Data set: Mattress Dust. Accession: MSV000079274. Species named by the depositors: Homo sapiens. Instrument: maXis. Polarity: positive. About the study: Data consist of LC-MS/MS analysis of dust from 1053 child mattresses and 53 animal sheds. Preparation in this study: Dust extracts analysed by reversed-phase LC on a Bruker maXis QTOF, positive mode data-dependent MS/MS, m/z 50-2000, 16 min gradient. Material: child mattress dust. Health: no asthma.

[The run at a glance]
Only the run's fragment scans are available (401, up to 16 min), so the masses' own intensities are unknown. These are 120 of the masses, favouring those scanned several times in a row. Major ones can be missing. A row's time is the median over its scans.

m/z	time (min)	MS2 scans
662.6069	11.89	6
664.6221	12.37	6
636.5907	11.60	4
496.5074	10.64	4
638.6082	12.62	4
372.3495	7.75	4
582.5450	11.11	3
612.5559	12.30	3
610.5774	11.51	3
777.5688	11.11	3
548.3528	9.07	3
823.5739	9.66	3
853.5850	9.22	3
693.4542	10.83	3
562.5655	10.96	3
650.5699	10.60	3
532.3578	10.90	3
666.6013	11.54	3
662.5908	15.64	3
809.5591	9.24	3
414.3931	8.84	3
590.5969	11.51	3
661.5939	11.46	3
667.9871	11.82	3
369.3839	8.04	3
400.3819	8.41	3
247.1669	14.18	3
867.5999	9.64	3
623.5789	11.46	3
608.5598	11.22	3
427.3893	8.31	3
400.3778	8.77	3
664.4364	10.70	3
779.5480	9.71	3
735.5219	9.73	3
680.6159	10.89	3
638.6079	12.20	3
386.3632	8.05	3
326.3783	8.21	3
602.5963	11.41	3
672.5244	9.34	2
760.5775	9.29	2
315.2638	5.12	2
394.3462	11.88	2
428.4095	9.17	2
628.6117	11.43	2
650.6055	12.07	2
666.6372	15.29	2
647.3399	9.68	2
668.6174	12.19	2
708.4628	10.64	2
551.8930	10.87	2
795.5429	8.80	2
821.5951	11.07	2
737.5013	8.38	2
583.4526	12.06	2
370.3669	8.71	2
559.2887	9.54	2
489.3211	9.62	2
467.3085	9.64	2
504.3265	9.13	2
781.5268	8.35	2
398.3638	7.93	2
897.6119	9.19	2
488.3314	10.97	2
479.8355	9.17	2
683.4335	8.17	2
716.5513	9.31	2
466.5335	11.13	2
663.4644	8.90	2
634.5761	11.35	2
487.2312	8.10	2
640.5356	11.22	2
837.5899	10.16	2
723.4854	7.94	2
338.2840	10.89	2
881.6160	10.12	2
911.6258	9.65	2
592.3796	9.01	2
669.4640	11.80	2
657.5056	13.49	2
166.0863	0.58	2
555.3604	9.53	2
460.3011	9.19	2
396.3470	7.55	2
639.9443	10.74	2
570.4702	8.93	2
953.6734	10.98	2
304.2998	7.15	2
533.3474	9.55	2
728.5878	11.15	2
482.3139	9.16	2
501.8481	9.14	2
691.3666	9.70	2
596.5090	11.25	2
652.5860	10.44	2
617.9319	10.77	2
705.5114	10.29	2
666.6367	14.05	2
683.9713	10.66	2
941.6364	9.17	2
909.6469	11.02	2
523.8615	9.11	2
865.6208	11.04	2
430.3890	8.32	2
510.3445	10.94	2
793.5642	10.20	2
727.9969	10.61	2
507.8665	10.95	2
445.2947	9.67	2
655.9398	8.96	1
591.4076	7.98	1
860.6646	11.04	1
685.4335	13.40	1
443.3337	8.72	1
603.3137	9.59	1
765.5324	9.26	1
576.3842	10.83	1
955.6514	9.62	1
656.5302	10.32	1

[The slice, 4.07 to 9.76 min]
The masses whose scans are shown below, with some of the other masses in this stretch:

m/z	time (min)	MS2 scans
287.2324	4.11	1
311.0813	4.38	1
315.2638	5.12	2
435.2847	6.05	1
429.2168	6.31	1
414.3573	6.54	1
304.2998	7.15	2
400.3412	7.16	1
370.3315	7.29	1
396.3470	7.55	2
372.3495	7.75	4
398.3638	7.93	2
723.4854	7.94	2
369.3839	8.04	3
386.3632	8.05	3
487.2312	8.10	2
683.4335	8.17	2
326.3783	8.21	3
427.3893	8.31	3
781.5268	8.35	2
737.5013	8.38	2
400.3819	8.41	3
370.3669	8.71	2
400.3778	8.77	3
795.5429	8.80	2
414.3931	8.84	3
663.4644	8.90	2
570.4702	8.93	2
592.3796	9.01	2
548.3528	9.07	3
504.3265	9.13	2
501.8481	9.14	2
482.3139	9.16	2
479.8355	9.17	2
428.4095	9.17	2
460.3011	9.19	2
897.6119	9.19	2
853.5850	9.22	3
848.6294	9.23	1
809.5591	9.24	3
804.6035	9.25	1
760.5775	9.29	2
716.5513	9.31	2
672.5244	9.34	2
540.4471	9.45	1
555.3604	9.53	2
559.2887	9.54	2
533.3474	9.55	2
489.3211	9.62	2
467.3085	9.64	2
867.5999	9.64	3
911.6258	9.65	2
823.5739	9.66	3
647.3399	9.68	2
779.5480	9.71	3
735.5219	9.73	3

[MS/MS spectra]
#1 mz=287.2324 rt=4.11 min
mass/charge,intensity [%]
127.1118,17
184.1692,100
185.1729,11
[M+H]+ of C15H30N2O3, probably carboxymethyl-dimethyl-[3-(octanoylamino)propyl]azanium, CCCCCCCC(=O)NCCC[N+](C)(C)CC(=O)[O-]. (p = 0.82).
Peak assignments: 127.1118: C8H15O+ (*C(=O)CCCCCCC); 184.1692: C11H22NO+ (*CCCNC(=O)CCCCCCC)
Candidates for C15H30N2O3 [M+H]+, with the chance of each: carboxymethyl-dimethyl-[3-(octanoylamino)propyl]azanium, CCCCCCCC(=O)NCCC[N+](C)(C)CC(=O)[O-] 0.82; other 0.18

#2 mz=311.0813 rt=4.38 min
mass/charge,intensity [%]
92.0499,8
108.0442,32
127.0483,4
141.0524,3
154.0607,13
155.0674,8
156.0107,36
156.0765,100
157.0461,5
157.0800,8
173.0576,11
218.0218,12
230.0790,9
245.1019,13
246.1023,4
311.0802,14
[M+H]+ of C12H14N4O4S, probably Sulfadimethoxine, COc1cc(NS(=O)(=O)c2ccc(N)cc2)nc(OC)n1. (p = 0.79). Class: Benzene and substituted derivatives.
Peak assignments: 92.0499: C6H6N+ (*c1ccc(N)cc1); 108.0442: C6H6NO+; 127.0483: C5H7N2O2+ (C7H8N2O2S lost); 154.0607: C6H8N3O2+ (*Nc1cc(OC)nc(OC)n1); 156.0107: C6H6NO2S+ (*S(=O)(=O)c1ccc(N)cc1); 156.0765: C6H10N3O2+ (*Nc1cc(OC)nc(OC)n1); 245.1019: C12H13N4O2+ (H2O2S lost); 311.0802: C12H15N4O4S+ precursor
Candidates for C12H14N4O4S [M+H]+, with the chance of each: Sulfadimethoxine, COc1cc(NS(=O)(=O)c2ccc(N)cc2)nc(OC)n1 0.79; sulphamoprine, COc1cc(OC)nc(NS(=O)(=O)c2ccc(N)cc2)n1 0.09; Sulfadoxine, COc1ncnc(NS(=O)(=O)c2ccc(N)cc2)c1OC 0.05; other 0.07

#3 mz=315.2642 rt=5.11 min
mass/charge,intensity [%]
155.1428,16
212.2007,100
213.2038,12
[M+H]+ of C17H34N2O3; best candidate, uncertain: 2-[3-(decanoylamino)propyl-dimethylazaniumyl]acetate, CCCCCCCCCC(=O)NCCC[N+](C)(C)CC(=O)[O-]. (p = 0.54).
Peak assignments: 155.1428: C10H19O+ (C7H16N2O2 lost); 212.2007: C13H26NO+ (C4H9NO2 lost)
Candidates for C17H34N2O3 [M+H]+, with the chance of each: 2-[3-(decanoylamino)propyl-dimethylazaniumyl]acetate, CCCCCCCCCC(=O)NCCC[N+](C)(C)CC(=O)[O-] 0.54; other 0.46

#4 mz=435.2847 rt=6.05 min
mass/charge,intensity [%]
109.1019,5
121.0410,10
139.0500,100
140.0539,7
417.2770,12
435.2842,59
C24H39N2O5+; most likely C24H38N2O5 as [M+H]+. No structure assigned. A better scan would help confirm this. (p = 0.77).
Peak assignments: 109.1019: C8H13+; 121.0410: C6H5N2O+; 139.0500: C6H7N2O2+; 417.2770: C24H37N2O4+ (H2O lost); 435.2842: C24H39N2O5+ precursor

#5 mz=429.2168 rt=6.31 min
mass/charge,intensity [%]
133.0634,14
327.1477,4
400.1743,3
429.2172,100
Ion formula probably C27H29N2O3+. (p = 0.61).
Peak assignments: 133.0634: C9H9O+; 327.1477: C22H19N2O+ (C5H10O2 lost); 429.2172: C27H29N2O3+ precursor

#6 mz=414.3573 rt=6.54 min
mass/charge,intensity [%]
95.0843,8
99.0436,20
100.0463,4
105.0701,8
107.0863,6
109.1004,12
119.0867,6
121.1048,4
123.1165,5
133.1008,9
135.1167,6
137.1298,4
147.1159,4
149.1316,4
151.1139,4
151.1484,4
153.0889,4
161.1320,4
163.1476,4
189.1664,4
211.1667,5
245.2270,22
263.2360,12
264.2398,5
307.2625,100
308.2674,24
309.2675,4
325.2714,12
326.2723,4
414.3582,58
Ion formula probably C24H48NO4+. Much of the strong signal is not assigned to this ion.

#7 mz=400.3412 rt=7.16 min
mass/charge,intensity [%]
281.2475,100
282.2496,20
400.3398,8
C23H46NO4+; most likely C23H46NO4 as [M]+. No structure assigned. (p = 0.96).
Peak assignments: 281.2475: C18H33O2+ (C5H13NO2 lost); 400.3398: C23H46NO4+ precursor
Candidates for C23H46NO4 [M]+, with the chance of each: CCCCCCC=CCCCCCCCC(=O)OCC[N+](C)(CCO)CCO 0.25; 2-[(3S)-3-acetyloxyhexadecanoyl]oxyethyl-trimethylazanium, CCCCCCCCCCCCCC(CC(=O)OCC[N+](C)(C)C)OC(C)=O 0.09; other 0.66

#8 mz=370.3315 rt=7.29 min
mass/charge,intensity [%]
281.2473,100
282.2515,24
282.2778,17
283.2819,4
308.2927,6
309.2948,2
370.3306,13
C22H44NO3+; most likely C22H44NO3 as [M]+. No structure assigned. (p = 0.81).
Peak assignments: 281.2473: C18H33O2+ (C4H11NO lost); 282.2778: C18H36NO+ (C4H8O2 lost); 308.2927: C20H38NO+ (C2H6O2 lost); 370.3306: C22H44NO3+ precursor
Candidates for C22H44NO3 [M]+, with the chance of each: CCCCCCC=CCCCCCCCC(=O)OCC[N+](C)(C)CCO (in silico) 0.19; other 0.81

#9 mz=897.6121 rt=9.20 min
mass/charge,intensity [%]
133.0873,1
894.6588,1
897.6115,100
C44H90NaO16+; most likely C44H90O16 as [M+Na]+. No structure assigned. (p = 0.88). Class: Organooxygen compounds. This ion alone may not settle the call.
Peak assignments: 133.0873: C6H13O3+; 897.6115: C44H90NaO16+ precursor

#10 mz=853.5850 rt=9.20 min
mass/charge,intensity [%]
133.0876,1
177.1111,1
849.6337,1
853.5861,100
C42H86NaO15+; most likely C42H86O15 as [M+Na]+. No structure assigned. This ion alone may not settle the call. (p = 0.90).
Peak assignments: 133.0876: C6H13O3+; 853.5861: C42H86NaO15+ precursor

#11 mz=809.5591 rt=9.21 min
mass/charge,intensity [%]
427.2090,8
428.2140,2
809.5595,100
C40H82NaO14+; most likely C40H82O14 as [M+Na]+. No structure assigned. This ion alone may not settle the call. (p = 0.88)

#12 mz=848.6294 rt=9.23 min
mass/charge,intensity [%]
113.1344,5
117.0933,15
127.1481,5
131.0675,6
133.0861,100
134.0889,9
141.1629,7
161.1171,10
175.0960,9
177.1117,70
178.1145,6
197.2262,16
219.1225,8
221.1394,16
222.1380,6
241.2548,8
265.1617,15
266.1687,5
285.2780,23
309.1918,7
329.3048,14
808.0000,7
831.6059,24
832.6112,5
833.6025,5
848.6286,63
Elutes with scan 10, and together they fit one molecule, C42H86O15, as [M+Na]+ there and [M+NH4]+ here. [M+NH4]+ of C42H86O15; a weak lead is CCCCCCCCCCCCCCOCCOCCOCCOCCOCCOCCOCCOCCOCCOCCOCCOCCOCCOCCO or something close to it. (p = 0.51). Class: Organooxygen compounds.
Peak assignments: 127.1481: C9H19+; 133.0861: C6H13O3+; 141.1629: C10H21+; 161.1171: C8H17O3+; 175.0960: C8H15O4+; 197.2262: C14H29+; 219.1225: C10H19O5+; 221.1394: C10H21O5+; 241.2548: C16H33O+; 285.2780: C18H37O2+; 309.1918: C14H29O7+; 329.3048: C20H41O3+; 831.6059: C42H87O15+ (NH3 lost); 848.6286: C42H90NO15+ precursor
Candidates for C42H86O15 [M+NH4]+, with the chance of each: CCCCCCCCCCCCCCOCCOCCOCCOCCOCCOCCOCCOCCOCCOCCOCCOCCOCCOCCO 0.38; other 0.62

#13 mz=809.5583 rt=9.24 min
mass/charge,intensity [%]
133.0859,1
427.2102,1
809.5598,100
Composition C40H82NaO14+; not identified further. This ion alone may not settle the call.

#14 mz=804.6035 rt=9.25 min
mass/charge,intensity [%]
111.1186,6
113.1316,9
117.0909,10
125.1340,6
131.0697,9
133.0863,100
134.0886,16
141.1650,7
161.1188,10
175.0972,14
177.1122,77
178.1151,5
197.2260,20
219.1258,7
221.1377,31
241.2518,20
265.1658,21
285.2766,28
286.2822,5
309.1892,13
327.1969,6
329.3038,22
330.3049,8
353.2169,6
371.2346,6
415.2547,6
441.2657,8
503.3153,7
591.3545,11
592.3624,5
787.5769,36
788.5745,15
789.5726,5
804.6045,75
Elutes with scan 11, and the two masses fit one molecule, C40H82O14, as [M+Na]+ there and [M+NH4]+ here. [M+NH4]+ of C40H82O14; a weak lead is CCCCCCCCCCCCCCOCCOCCOCCOCCOCCOCCOCCOCCOCCOCCOCCOCCOCCO or something close to it. (p = 0.50). Class: Organooxygen compounds.
Peak assignments: 111.1186: C8H15+; 113.1316: C8H17+; 117.0909: C6H13O2+; 125.1340: C9H17+; 131.0697: C6H11O3+; 133.0863: C6H13O3+; 141.1650: C10H21+; 161.1188: C8H17O3+; 175.0972: C8H15O4+; 197.2260: C14H29+; 221.1377: C10H21O5+; 241.2518: C16H33O+; 265.1658: C12H25O6+; 285.2766: C18H37O2+; 309.1892: C14H29O7+; 327.1969: C21H27O3+; 329.3038: C20H41O3+; 353.2169: C16H33O8+; 371.2346: C27H31O+; 415.2547: C18H39O10+; 591.3545: C26H55O14+; 787.5769: C40H83O14+ (NH3 lost); 788.5745: C39H82NO14+ (CH4 lost); 804.6045: C40H86NO14+ precursor
Candidates for C40H82O14 [M+NH4]+, with the chance of each: CCCCCCCCCCCCCCOCCOCCOCCOCCOCCOCCOCCOCCOCCOCCOCCOCCOCCO 0.26; other 0.74

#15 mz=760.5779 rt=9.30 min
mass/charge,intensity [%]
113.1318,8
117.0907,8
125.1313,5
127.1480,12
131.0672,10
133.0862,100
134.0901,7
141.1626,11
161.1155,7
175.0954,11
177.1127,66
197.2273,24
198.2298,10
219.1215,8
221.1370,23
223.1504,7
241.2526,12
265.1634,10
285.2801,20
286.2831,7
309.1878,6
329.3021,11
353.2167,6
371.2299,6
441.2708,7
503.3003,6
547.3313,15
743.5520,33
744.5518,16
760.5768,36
[M+NH4]+ of C38H78O13; a weak lead is CCCCCCCCCCCCCCOCCOCCOCCOCCOCCOCCOCCOCCOCCOCCOCCOCCO or something close to it. (p = 0.51). Class: Organooxygen compounds.
Peak assignments: 113.1318: C8H17+; 117.0907: C6H13O2+; 125.1313: C9H17+; 127.1480: C9H19+; 133.0862: C6H13O3+; 141.1626: C10H21+; 161.1155: C8H17O3+; 175.0954: C8H15O4+; 197.2273: C14H29+; 219.1215: C10H19O5+; 221.1370: C10H21O5+; 223.1504: C17H19+; 241.2526: C16H33O+; 265.1634: C12H25O6+; 285.2801: C18H37O2+; 329.3021: C20H41O3+; 353.2167: C16H33O8+; 503.3003: C22H47O12+; 547.3313: C24H51O13+; 743.5520: C38H79O13+ (NH3 lost); 744.5518: C37H78NO13+ (CH4 lost); 760.5768: C38H82NO13+ precursor
Candidates for C38H78O13 [M+NH4]+, with the chance of each: CCCCCCCCCCCCCCOCCOCCOCCOCCOCCOCCOCCOCCOCCOCCOCCOCCO 0.38; other 0.62

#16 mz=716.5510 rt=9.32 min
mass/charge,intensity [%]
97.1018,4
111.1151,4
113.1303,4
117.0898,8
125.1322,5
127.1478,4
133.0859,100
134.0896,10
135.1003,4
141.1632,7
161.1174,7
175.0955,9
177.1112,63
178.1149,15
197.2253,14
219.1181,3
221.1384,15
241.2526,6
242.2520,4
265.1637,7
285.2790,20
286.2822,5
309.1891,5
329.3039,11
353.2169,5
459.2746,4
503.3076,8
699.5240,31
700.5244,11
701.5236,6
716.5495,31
C36H78NO12+; most likely C36H74O12 as [M+NH4]+. No structure assigned. (p = 0.87). Class: Organooxygen compounds.
Peak assignments: 117.0898: C6H13O2+; 125.1322: C9H17+; 127.1478: C9H19+; 133.0859: C6H13O3+; 141.1632: C10H21+; 161.1174: C8H17O3+; 175.0955: C8H15O4+; 197.2253: C14H29+; 221.1384: C10H21O5+; 241.2526: C16H33O+; 265.1637: C12H25O6+; 285.2790: C18H37O2+; 309.1891: C14H29O7+; 329.3039: C20H41O3+; 353.2169: C16H33O8+; 459.2746: C20H43O11+; 503.3076: C22H47O12+; 699.5240: C36H75O12+ (NH3 lost); 716.5495: C36H78NO12+ precursor
Candidates for C36H74O12 [M+NH4]+, with the chance of each: CCCCCCCCCCCCCCOCCOCCOCCOCCOCCOCCOCCOCCOCCOCCOCCO 0.43; other 0.57

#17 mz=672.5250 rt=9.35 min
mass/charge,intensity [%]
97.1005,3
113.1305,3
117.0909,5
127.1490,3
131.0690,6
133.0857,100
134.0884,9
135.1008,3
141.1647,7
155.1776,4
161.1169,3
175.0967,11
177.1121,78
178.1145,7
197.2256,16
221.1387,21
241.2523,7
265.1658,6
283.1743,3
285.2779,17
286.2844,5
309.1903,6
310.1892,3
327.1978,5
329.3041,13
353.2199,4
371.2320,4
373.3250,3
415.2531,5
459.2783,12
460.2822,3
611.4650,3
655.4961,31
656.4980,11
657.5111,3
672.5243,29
[M+NH4]+ of C34H70O11; a weak lead is CCCCCCCCCCCCCCOCCOCCOCCOCCOCCOCCOCCOCCOCCOCCO or something close to it. (p = 0.52). Class: Organooxygen compounds.
Peak assignments: 117.0909: C6H13O2+; 131.0690: C6H11O3+; 133.0857: C6H13O3+; 141.1647: C10H21+; 175.0967: C8H15O4+; 197.2256: C14H29+; 221.1387: C10H21O5+; 241.2523: C16H33O+; 265.1658: C12H25O6+; 285.2779: C18H37O2+; 309.1903: C14H29O7+; 329.3041: C20H41O3+; 415.2531: C18H39O10+; 459.2783: C20H43O11+; 655.4961: C34H71O11+ (NH3 lost); 672.5243: C34H74NO11+ precursor

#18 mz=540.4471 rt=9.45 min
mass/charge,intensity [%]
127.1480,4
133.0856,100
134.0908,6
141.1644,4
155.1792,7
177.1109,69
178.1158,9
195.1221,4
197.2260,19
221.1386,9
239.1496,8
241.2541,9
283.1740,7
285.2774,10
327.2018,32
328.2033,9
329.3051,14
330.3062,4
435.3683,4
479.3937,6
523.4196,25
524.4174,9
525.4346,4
C28H62NO8+; most likely C28H58O8 as [M+NH4]+. No structure assigned. A better scan would help confirm this. (p = 0.80).
Peak assignments: 155.1792: C11H23+; 195.1221: C8H19O5+; 197.2260: C14H29+; 239.1496: C10H23O6+; 241.2541: C16H33O+; 283.1740: C12H27O7+; 285.2774: C18H37O2+; 327.2018: C14H31O8+; 435.3683: C24H51O6+ (C4H11NO2 lost); 479.3937: C26H55O7+ (C2H7NO lost); 523.4196: C28H59O8+ (NH3 lost); 524.4174: C27H58NO8+ (CH4 lost)
Candidates for C28H58O8 [M+NH4]+, with the chance of each: CCCCCCCCCCCCCCOCCOCCOCCOCCOCCOCCOCCO 0.35; other 0.65

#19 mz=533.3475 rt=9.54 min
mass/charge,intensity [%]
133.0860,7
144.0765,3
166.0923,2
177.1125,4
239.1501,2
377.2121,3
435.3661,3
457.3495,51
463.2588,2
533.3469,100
No annotation.

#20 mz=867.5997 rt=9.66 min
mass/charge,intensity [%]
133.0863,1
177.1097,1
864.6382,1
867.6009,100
Ion formula probably C43H88NaO15+. A better scan would help confirm this.

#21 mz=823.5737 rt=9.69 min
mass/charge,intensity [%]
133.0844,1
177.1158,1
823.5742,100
Ion formula probably C41H84NaO14+. (p = 0.60).
Peak assignments: 133.0844: C6H13O3+; 823.5742: C41H84NaO14+ precursor
Candidates for C41H84O14 [M+Na]+, with the chance of each: CCCCCCCCCCCCCCCOCCOCCOCCOCCOCCOCCOCCOCCOCCOCCOCCOCCOCCO 0.42; other 0.58

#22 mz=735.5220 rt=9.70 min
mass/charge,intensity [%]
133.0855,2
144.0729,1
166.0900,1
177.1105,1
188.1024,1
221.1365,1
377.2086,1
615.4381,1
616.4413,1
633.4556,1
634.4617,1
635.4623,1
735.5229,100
Ion formula probably C37H76NaO12+. This ion alone may not settle the call. (p = 0.74).
Peak assignments: 133.0855: C6H13O3+; 221.1365: C10H21O5+; 735.5229: C37H76NaO12+ precursor

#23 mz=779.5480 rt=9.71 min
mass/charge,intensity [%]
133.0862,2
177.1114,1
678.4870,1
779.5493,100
[M+Na]+ of C39H80O13; a weak lead is CCCCCCCCCCCCCCCOCCOCCOCCOCCOCCOCCOCCOCCOCCOCCOCCOCCO or something close to it. (p = 0.51). Class: Organooxygen compounds. This ion alone may not settle the call.
Peak assignments: 133.0862: C6H13O3+; 779.5493: C39H80NaO13+ precursor

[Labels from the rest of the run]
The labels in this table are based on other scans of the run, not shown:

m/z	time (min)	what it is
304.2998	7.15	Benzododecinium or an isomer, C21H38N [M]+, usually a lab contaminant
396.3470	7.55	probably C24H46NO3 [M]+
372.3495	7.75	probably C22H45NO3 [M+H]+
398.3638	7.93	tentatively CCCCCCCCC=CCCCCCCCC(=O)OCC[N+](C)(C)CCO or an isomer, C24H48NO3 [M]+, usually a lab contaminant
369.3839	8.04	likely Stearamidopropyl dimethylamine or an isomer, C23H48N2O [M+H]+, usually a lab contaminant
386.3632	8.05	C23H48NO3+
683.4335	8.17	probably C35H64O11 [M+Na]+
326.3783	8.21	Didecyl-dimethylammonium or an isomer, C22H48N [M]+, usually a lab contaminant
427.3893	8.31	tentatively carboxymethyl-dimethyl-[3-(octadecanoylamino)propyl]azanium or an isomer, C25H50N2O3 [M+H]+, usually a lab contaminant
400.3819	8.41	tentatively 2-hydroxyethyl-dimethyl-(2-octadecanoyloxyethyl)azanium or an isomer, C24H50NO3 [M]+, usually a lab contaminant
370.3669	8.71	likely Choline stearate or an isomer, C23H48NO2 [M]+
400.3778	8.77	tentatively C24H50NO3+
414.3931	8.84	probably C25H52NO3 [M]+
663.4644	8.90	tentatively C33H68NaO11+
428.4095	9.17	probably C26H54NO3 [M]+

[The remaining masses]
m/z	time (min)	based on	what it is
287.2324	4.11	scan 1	likely carboxymethyl-dimethyl-[3-(octanoylamino)propyl]azanium, C15H30N2O3 [M+H]+, usually a lab contaminant
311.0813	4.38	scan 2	likely Sulfadimethoxine, C12H14N4O4S [M+H]+, often an added standard
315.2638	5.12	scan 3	tentatively 2-[3-(decanoylamino)propyl-dimethylazaniumyl]acetate, C17H34N2O3 [M+H]+, usually a lab contaminant
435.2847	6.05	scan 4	probably C24H38N2O5 [M+H]+
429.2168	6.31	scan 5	tentatively C27H29N2O3+
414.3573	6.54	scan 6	tentatively C24H48NO4+ (the spectrum may be mixed)
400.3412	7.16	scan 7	probably C23H46NO4 [M]+
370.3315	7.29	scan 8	probably C22H44NO3 [M]+
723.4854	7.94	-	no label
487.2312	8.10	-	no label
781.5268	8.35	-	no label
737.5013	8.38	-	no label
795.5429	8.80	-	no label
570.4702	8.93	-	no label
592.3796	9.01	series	probably a PEG-type polymer or detergent, in a series 44.026 Da apart in neutral mass
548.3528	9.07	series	probably a PEG-type polymer or detergent, in a series 44.026 Da apart in neutral mass
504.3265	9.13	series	probably a PEG-type polymer or detergent, in a series 44.026 Da apart in neutral mass
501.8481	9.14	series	probably a PEG-type polymer or detergent, in a series 44.026 Da apart in neutral mass
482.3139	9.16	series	probably a PEG-type polymer or detergent, in a series 44.026 Da apart in neutral mass
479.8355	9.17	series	probably a PEG-type polymer or detergent, in a series 44.026 Da apart in neutral mass
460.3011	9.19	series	probably a PEG-type polymer or detergent, in a series 44.026 Da apart in neutral mass
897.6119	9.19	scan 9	probably C44H90O16 [M+Na]+
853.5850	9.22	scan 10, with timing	probably [M+Na]+ of the molecule that gives 848.6294 (C42H86O15), usually a lab contaminant
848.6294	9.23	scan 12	tentatively CCCCCCCCCCCCCCOCCOCCOCCOCCOCCOCCOCCOCCOCCOCCOCCOCCOCCOCCO or an isomer, C42H86O15 [M+NH4]+, usually a lab contaminant
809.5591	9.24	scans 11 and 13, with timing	probably [M+Na]+ of the molecule that gives 804.6035 (C40H82O14), usually a lab contaminant
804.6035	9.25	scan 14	tentatively CCCCCCCCCCCCCCOCCOCCOCCOCCOCCOCCOCCOCCOCCOCCOCCOCCOCCO or an isomer, C40H82O14 [M+NH4]+, usually a lab contaminant
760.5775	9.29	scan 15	tentatively CCCCCCCCCCCCCCOCCOCCOCCOCCOCCOCCOCCOCCOCCOCCOCCOCCO or an isomer, C38H78O13 [M+NH4]+, usually a lab contaminant
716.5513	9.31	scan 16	probably C36H74O12 [M+NH4]+
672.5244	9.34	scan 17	tentatively CCCCCCCCCCCCCCOCCOCCOCCOCCOCCOCCOCCOCCOCCOCCO or an isomer, C34H70O11 [M+NH4]+, usually a lab contaminant
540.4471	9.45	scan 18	probably C28H58O8 [M+NH4]+
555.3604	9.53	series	probably a PEG-type polymer or detergent, in a series 44.026 Da apart in neutral mass
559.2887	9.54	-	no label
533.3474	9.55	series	probably a PEG-type polymer or detergent, in a series 44.026 Da apart in neutral mass
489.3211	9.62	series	probably a PEG-type polymer or detergent, in a series 44.026 Da apart in neutral mass
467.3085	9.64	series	probably a PEG-type polymer or detergent, in a series 44.026 Da apart in neutral mass
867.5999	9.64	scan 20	tentatively C43H88NaO15+
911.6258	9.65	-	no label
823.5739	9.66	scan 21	tentatively C41H84NaO14+
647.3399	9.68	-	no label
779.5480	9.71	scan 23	tentatively CCCCCCCCCCCCCCCOCCOCCOCCOCCOCCOCCOCCOCCOCCOCCOCCOCCO or an isomer, C39H80O13 [M+Na]+, usually a lab contaminant
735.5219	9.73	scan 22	tentatively C37H76NaO12+

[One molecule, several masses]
- At 9.23 min, 2 masses probably come from one molecule, tentatively CCCCCCCCCCCCCCOCCOCCOCCOCCOCCOCCOCCOCCOCCOCCOCCOCCOCCOCCO or an isomer (C42H86O15), usually a lab contaminant: 848.6294 [M+NH4]+ and 853.5850 [M+Na]+.
- At 9.25 min, 2 masses probably come from one molecule, tentatively CCCCCCCCCCCCCCOCCOCCOCCOCCOCCOCCOCCOCCOCCOCCOCCOCCOCCO or an isomer (C40H82O14), usually a lab contaminant: 804.6035 [M+NH4]+ and 809.5591 [M+Na]+.